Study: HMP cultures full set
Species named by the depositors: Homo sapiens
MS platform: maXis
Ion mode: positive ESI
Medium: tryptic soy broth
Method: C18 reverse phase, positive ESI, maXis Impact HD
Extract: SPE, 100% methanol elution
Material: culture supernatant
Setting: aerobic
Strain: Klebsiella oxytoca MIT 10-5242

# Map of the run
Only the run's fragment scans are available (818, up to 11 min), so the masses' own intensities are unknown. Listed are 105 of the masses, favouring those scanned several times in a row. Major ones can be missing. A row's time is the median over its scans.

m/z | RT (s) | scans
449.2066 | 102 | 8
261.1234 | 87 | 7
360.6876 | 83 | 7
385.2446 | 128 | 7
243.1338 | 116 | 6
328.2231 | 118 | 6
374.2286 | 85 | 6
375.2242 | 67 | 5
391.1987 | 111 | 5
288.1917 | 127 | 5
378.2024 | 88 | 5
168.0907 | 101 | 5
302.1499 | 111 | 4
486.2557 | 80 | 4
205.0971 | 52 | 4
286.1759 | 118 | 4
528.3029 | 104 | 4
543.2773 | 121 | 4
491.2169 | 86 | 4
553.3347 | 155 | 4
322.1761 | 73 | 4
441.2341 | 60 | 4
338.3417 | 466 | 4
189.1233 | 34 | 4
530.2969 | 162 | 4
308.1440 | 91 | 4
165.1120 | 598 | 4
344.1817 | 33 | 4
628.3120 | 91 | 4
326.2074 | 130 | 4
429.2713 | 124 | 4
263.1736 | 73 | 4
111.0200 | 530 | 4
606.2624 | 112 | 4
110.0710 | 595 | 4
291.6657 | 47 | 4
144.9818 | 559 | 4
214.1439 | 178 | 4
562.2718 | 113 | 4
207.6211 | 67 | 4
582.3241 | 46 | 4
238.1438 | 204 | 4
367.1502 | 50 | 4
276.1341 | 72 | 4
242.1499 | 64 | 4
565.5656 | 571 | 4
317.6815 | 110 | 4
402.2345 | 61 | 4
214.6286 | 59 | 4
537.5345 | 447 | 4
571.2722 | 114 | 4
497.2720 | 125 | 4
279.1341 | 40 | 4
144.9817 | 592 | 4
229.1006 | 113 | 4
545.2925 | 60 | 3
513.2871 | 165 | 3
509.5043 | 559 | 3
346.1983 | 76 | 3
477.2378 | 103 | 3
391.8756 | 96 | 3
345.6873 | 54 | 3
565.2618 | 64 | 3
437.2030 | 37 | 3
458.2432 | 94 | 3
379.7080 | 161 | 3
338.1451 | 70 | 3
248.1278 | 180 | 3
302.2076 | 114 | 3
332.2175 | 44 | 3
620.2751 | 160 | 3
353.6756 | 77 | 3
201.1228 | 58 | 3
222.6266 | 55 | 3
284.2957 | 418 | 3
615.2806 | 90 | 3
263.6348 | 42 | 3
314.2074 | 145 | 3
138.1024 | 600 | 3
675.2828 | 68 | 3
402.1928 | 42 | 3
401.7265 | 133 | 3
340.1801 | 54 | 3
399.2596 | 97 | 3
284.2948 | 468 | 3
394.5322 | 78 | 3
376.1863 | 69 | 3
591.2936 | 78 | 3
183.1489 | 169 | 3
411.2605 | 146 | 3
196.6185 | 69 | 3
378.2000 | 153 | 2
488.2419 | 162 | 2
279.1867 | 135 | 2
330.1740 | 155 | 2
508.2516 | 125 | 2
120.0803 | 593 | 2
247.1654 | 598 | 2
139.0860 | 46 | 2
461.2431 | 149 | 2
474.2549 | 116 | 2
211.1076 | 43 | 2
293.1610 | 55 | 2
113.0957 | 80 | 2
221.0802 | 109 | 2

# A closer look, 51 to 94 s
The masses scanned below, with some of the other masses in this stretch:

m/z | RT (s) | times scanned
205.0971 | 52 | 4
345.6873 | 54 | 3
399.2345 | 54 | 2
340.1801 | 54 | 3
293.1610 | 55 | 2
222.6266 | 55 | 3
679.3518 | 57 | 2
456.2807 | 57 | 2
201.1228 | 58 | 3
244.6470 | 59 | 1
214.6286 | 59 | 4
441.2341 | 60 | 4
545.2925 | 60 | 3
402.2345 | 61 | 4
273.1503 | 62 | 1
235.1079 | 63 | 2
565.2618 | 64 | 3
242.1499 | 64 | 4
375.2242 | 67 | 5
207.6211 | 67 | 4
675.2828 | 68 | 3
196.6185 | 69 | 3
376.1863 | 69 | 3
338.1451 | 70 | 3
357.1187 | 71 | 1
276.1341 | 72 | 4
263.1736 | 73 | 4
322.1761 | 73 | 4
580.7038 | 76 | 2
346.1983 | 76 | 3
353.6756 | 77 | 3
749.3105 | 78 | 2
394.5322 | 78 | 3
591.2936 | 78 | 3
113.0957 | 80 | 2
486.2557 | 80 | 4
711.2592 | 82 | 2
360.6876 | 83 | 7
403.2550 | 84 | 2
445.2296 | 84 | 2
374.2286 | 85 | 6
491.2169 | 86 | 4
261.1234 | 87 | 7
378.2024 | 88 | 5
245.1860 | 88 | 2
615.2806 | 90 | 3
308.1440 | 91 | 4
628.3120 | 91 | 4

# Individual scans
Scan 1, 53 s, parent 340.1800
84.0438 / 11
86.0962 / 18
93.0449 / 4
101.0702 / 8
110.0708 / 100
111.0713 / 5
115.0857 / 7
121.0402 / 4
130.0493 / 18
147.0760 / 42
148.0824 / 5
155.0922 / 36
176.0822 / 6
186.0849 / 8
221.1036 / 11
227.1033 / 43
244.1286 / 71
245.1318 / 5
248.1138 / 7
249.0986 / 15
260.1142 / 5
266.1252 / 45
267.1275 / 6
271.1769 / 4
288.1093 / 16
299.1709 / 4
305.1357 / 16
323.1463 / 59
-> By mass alone: 130.0493 C5H8NO3+, 115.0857 C5H11N2O+, 101.0702 C4H9N2O+, 86.0962 C5H12N+, 84.0438 C4H6NO+.

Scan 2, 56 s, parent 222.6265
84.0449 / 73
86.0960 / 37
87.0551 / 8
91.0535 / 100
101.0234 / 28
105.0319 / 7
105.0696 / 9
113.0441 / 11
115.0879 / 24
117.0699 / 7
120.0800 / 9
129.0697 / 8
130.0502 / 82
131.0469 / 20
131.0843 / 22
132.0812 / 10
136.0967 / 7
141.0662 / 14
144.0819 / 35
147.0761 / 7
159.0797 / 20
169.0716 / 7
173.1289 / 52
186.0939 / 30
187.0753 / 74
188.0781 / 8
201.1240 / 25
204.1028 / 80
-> No confident match or formula.

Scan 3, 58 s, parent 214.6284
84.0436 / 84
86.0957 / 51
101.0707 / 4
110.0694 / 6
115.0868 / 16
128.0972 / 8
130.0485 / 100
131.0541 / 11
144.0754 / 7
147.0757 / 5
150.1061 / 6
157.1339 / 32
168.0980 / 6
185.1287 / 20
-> Unknown.

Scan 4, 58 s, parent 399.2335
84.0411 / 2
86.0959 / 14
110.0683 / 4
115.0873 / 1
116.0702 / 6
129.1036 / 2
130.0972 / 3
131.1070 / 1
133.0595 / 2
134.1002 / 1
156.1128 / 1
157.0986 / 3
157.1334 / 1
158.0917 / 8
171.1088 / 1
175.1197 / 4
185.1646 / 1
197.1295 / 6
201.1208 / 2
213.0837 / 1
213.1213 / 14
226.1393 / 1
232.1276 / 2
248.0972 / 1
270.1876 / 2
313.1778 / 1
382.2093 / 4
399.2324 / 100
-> Ion C17H31N6O5+, likely [M+H]+ of C17H30N6O5; structure open. Class: Polypeptides.
Peak formulas, by exact mass: 399.2324 C17H31N6O5+ (precursor); 382.2093 C17H28N5O5+; 313.1778 C16H21N6O+; 248.0972 C7H14N5O5+; 232.1276 C9H18N3O4+; 226.1393 C7H20N3O5+; 185.1646 C10H21N2O+; 158.0917 C6H12N3O2+; 157.1334 C8H17N2O+; 156.1128 C7H14N3O+; 133.0595 C4H9N2O3+; 131.1070 C7H15O2+; 130.0972 C5H12N3O+; 116.0702 C5H10NO2+; 115.0873 C5H11N2O+; 86.0959 C5H12N+
Ranked candidates for C17H30N6O5 [M+H]+: 13% CC(C)CC(NC(=O)C1CCC(=O)N1)C(=O)NC(CCCN=C(N)N)C(=O)O; 5% Pyroglutamylisoleucylarginine, CCC(C)C(NC(=O)C1CCC(=O)N1)C(=O)NC(CCCN=C(N)N)C(=O)O; 82% none of these

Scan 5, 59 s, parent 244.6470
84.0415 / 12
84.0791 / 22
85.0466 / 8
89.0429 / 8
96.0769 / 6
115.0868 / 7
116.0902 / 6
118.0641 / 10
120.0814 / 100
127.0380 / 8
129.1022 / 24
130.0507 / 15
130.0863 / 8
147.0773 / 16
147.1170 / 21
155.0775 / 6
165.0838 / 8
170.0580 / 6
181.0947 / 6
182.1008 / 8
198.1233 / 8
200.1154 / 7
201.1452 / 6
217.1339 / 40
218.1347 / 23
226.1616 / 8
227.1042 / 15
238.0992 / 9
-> No confident match or formula.

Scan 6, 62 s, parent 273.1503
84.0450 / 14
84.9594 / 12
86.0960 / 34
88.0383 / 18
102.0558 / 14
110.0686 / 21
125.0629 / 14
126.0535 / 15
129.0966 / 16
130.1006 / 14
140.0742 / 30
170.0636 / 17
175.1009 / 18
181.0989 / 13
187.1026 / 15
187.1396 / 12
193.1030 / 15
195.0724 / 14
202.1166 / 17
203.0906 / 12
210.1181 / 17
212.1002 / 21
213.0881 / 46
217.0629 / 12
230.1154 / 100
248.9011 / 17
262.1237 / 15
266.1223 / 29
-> By mass alone: 88.0383 C3H6NO2+, 84.0450 C4H6NO+.

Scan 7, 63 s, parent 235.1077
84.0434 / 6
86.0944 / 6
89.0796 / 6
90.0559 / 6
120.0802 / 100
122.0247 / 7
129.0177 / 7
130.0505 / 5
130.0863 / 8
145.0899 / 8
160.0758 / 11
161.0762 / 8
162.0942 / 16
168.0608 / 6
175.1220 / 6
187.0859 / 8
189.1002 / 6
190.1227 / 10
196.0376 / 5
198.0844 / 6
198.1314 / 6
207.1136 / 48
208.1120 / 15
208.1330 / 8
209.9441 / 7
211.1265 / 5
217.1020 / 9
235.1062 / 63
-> Ion C12H15N2O3+, likely [M+H]+ of C12H14N2O3; structure open.
Peak formulas, by exact mass: 235.1062 C12H15N2O3+ (precursor); 207.1136 C11H15N2O2+; 187.0859 C11H11N2O+; 160.0758 C10H10NO+; 130.0863 C6H12NO2+; 130.0505 C5H8NO3+; 120.0802 C8H10N+; 90.0559 C3H8NO2+; 84.0434 C4H6NO+
Ranked candidates for C12H14N2O3 [M+H]+: 19% CYCLO(-PHE-SER), O=C1NC(Cc2ccccc2)C(=O)NC1CO; 81% none of these

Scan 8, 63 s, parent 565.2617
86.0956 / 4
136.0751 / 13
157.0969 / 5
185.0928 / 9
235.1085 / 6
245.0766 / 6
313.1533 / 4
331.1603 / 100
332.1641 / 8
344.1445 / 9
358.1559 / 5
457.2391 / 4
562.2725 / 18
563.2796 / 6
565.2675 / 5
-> Ion C25H37N6O9+, likely [M+H]+ of C25H36N6O9; structure open. Class: Polypeptides.
Peak formulas, by exact mass: 344.1445 C14H22N3O7+; 331.1603 C13H23N4O6+; 313.1533 C18H21N2O3+; 235.1085 C12H15N2O3+; 185.0928 C8H13N2O3+; 157.0969 C7H13N2O2+; 136.0751 C8H10NO+; 86.0956 C5H12N+

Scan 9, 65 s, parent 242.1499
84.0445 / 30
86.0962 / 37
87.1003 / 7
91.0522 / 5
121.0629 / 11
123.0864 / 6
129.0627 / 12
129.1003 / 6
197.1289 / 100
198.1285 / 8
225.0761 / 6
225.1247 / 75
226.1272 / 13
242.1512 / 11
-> Ion C11H20N3O3+, likely [M+H]+ of C11H19N3O3; structure open. This scan alone may not settle the call.
Peak formulas, by exact mass: 242.1512 C11H20N3O3+ (precursor); 197.1289 C10H17N2O2+; 121.0629 C6H7N3+•; 86.0962 C5H12N+; 84.0445 C4H6NO+

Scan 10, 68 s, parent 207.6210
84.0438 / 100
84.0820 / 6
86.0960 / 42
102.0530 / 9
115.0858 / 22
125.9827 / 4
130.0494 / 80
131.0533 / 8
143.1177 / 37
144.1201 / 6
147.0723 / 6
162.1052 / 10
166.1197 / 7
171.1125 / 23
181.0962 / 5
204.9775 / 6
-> Unassigned.

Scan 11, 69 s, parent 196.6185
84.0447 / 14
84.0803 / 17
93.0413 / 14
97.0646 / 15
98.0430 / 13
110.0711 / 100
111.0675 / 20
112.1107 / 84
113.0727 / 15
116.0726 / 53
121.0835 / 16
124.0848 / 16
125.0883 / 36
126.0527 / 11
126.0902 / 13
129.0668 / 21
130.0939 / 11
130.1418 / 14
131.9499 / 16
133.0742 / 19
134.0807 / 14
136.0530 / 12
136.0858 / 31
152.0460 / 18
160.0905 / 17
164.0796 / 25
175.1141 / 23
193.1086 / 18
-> Not annotated.

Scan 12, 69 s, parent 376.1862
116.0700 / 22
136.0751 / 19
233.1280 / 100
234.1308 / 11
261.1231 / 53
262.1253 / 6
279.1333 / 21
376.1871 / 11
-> Likely Pro-Tyr-Pro, O=C(NC(Cc1ccc(O)cc1)C(=O)N1CCCC1C(=O)O)C1CCCN1 or a close isomer (C19H25N3O5, [M+H]+).
Peak formulas, by exact mass: 376.1871 C19H26N3O5+ (precursor); 279.1333 C14H19N2O4+; 261.1231 C14H17N2O3+; 233.1280 C13H17N2O2+; 136.0751 C8H10NO+; 116.0700 C5H10NO2+

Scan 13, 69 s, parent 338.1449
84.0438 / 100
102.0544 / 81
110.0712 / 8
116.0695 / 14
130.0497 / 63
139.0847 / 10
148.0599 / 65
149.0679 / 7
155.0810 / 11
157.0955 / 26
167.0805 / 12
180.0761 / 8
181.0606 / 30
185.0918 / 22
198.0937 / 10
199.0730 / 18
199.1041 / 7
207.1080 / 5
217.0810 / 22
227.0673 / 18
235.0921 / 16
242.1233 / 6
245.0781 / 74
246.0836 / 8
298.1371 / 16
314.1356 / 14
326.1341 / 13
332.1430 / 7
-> By mass alone: 130.0497 C5H8NO3+, 116.0695 C5H10NO2+, 102.0544 C4H8NO2+, 84.0438 C4H6NO+.

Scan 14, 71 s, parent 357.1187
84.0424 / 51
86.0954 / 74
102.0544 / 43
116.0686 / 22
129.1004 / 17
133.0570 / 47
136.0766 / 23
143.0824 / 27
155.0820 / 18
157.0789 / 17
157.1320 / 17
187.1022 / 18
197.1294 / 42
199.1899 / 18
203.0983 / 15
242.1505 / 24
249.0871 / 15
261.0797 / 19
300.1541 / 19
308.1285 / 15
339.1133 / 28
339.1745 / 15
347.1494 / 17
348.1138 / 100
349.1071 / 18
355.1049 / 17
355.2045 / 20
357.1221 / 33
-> By mass alone: 102.0544 C4H8NO2+, 86.0954 C5H12N+.

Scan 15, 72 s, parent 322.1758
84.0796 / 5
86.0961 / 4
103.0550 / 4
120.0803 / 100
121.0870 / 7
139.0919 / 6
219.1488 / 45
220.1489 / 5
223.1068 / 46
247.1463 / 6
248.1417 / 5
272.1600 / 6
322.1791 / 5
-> Likely Val-Phe-Gly, CC(C)C(N)C(=O)NC(Cc1ccccc1)C(=O)NCC(=O)O or a close isomer (C16H23N3O4, [M+H]+). Class: Polypeptides.
Peak formulas, by exact mass: 272.1600 C12H22N3O4+; 223.1068 C11H15N2O3+; 219.1488 C13H19N2O+; 120.0803 C8H10N+; 103.0550 C8H7+; 86.0961 C5H12N+; 84.0796 C5H10N+

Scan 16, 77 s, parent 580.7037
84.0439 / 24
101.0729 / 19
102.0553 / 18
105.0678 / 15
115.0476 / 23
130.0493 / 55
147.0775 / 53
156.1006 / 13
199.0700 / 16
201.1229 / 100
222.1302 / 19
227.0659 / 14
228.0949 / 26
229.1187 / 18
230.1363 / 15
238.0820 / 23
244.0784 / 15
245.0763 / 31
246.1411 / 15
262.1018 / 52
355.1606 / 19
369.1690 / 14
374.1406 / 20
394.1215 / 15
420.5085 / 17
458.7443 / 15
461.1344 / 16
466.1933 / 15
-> By mass alone: 130.0493 C5H8NO3+, 102.0553 C4H8NO2+, 84.0439 C4H6NO+.

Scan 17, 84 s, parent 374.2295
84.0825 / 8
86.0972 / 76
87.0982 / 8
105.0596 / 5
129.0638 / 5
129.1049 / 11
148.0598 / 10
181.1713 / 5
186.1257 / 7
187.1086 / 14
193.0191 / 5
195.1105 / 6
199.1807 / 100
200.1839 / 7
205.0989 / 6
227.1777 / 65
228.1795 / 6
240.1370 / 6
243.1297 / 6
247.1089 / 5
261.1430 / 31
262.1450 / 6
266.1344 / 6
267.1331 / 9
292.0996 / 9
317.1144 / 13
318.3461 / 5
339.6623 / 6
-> Ion C17H32N3O6+, likely [M+H]+ of C17H31N3O6; structure open.
Peak formulas, by exact mass: 266.1344 C9H20N3O6+; 261.1430 C11H21N2O5+; 240.1370 C16H18NO+; 199.1807 C11H23N2O+; 187.1086 C8H15N2O3+; 186.1257 C13H16N+; 148.0598 C5H10NO4+; 86.0972 C5H12N+
Ranked candidates for C17H31N3O6 [M+H]+: 20% Leu-Leu-Glu, CC(C)CC(N)C(=O)NC(CC(C)C)C(=O)NC(CCC(=O)O)C(=O)O; 9% Ile-Ile-Glu, CCC(C)C(N)C(=O)NC(C(=O)NC(CCC(=O)O)C(=O)O)C(C)CC; 7% Ile-Leu-Glu, CCC(C)C(N)C(=O)NC(CC(C)C)C(=O)NC(CCC(=O)O)C(=O)O; 5% Leu-Ile-Glu, CCC(C)C(NC(=O)C(N)CC(C)C)C(=O)NC(CCC(=O)O)C(=O)O; 59% none of these

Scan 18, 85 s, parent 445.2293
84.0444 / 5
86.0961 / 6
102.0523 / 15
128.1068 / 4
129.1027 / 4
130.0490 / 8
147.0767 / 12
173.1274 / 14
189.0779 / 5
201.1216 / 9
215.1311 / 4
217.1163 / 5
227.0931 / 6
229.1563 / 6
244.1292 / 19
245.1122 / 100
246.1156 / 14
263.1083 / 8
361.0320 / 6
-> Ion C19H33N4O8+, likely [M+H]+ of C19H32N4O8; structure open. Class: Polypeptides. This scan alone may not settle the call.
Peak formulas, by exact mass: 245.1122 C10H17N2O5+; 244.1292 C10H18N3O4+; 227.0931 C12H11N4O+; 217.1163 C9H17N2O4+; 201.1216 C9H17N2O3+; 173.1274 C8H17N2O2+; 147.0767 C5H11N2O3+; 130.0490 C5H8NO3+; 129.1027 C6H13N2O+; 128.1068 C7H14NO+; 86.0961 C5H12N+; 84.0444 C4H6NO+

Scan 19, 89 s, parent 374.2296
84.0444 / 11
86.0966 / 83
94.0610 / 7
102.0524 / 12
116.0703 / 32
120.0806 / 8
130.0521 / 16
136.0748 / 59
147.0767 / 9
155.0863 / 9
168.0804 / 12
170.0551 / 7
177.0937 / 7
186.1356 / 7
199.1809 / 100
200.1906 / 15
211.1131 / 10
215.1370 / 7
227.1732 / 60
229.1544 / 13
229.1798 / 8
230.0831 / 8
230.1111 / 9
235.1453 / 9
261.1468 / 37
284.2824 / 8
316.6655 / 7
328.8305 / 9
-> Ion formula probably C17H32N3O6+. This scan alone may not settle the call.
Peak formulas, by exact mass: 261.1468 C16H21O3+; 230.1111 C9H16N3O4+; 229.1544 C11H21N2O3+; 227.1732 C12H23N2O2+; 215.1370 C10H19N2O3+; 199.1809 C11H23N2O+; 170.0551 C6H8N3O3+; 168.0804 C12H10N+; 147.0767 C5H11N2O3+; 136.0748 C8H10NO+; 130.0521 C8H6N2+•; 120.0806 C8H10N+; 116.0703 C5H10NO2+; 86.0966 C5H12N+; 84.0444 C4H6NO+
Ranked candidates for C17H31N3O6 [M+H]+: 14% Leu-Leu-Glu, CC(C)CC(N)C(=O)NC(CC(C)C)C(=O)NC(CCC(=O)O)C(=O)O; 5% Ile-Leu-Glu, CCC(C)C(N)C(=O)NC(CC(C)C)C(=O)NC(CCC(=O)O)C(=O)O; 81% none of these

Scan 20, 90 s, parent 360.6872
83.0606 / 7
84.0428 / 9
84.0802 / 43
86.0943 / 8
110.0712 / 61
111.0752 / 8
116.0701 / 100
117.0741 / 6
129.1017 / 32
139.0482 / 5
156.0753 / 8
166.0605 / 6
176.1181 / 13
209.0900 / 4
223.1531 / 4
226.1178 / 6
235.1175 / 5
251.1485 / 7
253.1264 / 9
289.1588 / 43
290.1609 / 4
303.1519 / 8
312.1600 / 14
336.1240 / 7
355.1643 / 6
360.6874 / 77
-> By mass alone: 116.0701 C5H10NO2+, 84.0802 C5H10N+, 83.0606 C4H7N2+.

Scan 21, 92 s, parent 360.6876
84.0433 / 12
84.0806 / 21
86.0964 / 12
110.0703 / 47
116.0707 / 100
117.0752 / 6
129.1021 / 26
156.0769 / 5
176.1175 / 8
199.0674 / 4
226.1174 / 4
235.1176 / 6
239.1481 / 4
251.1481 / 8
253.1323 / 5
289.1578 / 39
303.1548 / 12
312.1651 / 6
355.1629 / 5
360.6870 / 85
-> By mass alone: 116.0707 C5H10NO2+, 86.0964 C5H12N+, 84.0806 C5H10N+.

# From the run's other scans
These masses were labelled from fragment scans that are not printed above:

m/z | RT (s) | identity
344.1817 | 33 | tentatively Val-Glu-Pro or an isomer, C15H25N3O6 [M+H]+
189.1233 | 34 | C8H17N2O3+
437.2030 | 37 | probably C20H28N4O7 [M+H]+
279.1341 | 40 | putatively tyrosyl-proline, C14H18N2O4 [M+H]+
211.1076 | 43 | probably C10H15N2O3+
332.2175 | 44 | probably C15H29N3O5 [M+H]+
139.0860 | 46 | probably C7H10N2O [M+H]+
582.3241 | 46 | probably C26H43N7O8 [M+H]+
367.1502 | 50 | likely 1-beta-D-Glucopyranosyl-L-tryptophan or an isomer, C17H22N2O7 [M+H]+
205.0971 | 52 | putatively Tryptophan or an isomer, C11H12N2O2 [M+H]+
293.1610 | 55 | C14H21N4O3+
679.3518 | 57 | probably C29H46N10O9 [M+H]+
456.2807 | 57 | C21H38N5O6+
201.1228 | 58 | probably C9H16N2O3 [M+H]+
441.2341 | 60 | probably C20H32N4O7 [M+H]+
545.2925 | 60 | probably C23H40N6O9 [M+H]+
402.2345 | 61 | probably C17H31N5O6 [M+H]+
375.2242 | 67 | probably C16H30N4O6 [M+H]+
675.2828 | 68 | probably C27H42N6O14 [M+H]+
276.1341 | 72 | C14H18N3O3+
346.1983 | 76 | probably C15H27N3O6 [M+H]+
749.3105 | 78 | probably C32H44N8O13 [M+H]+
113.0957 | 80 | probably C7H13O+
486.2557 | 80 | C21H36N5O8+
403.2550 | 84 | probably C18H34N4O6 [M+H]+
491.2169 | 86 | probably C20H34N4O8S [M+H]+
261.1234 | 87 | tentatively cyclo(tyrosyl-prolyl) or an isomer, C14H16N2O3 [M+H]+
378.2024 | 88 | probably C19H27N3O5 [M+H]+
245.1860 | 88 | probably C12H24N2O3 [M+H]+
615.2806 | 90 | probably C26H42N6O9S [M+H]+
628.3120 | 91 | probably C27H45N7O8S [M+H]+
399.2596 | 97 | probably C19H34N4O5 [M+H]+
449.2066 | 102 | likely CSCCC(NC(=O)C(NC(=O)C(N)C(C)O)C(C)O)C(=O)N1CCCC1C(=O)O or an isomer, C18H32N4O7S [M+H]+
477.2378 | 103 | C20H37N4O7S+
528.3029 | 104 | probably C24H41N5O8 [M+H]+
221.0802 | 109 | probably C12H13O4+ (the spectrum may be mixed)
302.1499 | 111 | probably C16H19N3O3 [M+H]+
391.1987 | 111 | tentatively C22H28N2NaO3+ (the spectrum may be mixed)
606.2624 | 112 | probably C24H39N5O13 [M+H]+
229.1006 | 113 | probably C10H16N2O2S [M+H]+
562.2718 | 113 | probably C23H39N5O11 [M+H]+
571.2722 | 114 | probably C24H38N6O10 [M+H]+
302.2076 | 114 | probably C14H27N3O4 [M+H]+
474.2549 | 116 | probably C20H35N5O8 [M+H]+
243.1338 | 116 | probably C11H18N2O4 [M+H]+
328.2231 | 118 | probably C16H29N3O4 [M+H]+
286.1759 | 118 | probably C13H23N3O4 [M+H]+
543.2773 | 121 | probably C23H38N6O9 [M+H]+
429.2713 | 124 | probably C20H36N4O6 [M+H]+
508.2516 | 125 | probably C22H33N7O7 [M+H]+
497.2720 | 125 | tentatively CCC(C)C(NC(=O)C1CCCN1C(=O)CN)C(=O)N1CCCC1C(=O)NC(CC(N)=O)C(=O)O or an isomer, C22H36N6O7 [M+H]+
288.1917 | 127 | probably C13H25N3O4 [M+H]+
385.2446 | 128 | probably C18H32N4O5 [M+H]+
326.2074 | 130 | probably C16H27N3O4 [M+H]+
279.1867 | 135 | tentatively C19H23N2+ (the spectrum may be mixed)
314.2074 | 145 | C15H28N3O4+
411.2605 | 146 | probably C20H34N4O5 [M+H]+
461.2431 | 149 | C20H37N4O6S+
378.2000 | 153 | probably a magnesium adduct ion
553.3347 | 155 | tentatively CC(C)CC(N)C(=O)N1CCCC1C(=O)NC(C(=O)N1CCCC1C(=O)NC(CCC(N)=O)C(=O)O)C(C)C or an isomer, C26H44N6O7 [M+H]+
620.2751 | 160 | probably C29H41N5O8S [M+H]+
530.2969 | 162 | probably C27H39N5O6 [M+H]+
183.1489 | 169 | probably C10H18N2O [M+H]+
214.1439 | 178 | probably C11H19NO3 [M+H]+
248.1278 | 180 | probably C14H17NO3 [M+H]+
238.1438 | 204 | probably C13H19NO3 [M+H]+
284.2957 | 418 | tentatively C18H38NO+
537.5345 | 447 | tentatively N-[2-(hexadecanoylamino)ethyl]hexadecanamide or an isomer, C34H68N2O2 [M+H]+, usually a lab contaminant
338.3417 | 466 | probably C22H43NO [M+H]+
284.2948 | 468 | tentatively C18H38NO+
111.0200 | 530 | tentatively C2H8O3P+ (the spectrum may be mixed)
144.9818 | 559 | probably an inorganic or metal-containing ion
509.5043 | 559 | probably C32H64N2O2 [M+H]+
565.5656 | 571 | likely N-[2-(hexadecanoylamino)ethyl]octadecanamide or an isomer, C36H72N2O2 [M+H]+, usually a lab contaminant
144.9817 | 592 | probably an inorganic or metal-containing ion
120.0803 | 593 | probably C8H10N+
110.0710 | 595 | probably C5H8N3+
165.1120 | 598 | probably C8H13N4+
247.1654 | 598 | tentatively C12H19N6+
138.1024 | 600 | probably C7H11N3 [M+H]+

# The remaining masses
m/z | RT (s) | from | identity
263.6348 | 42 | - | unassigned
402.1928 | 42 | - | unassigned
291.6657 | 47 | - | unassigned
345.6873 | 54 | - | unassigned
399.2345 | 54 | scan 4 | probably C17H30N6O5 [M+H]+
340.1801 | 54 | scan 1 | unassigned
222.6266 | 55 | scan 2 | unassigned
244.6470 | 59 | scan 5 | unassigned
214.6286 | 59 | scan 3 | unassigned
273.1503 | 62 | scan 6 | unassigned
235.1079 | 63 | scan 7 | probably C12H14N2O3 [M+H]+
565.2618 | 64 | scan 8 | probably C25H36N6O9 [M+H]+
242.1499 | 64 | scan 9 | probably C11H19N3O3 [M+H]+
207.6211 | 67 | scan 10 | unassigned
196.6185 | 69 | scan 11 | unassigned
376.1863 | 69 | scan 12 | likely Pro-Tyr-Pro or an isomer, C19H25N3O5 [M+H]+
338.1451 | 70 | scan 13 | unassigned
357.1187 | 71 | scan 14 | unassigned
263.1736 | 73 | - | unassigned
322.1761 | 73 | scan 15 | likely Val-Phe-Gly or an isomer, C16H23N3O4 [M+H]+
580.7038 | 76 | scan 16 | unassigned
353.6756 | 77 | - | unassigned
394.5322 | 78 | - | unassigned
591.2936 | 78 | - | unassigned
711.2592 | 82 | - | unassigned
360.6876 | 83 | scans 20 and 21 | unassigned
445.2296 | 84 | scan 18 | probably C19H32N4O8 [M+H]+
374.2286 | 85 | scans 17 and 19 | probably C17H31N3O6 [M+H]+
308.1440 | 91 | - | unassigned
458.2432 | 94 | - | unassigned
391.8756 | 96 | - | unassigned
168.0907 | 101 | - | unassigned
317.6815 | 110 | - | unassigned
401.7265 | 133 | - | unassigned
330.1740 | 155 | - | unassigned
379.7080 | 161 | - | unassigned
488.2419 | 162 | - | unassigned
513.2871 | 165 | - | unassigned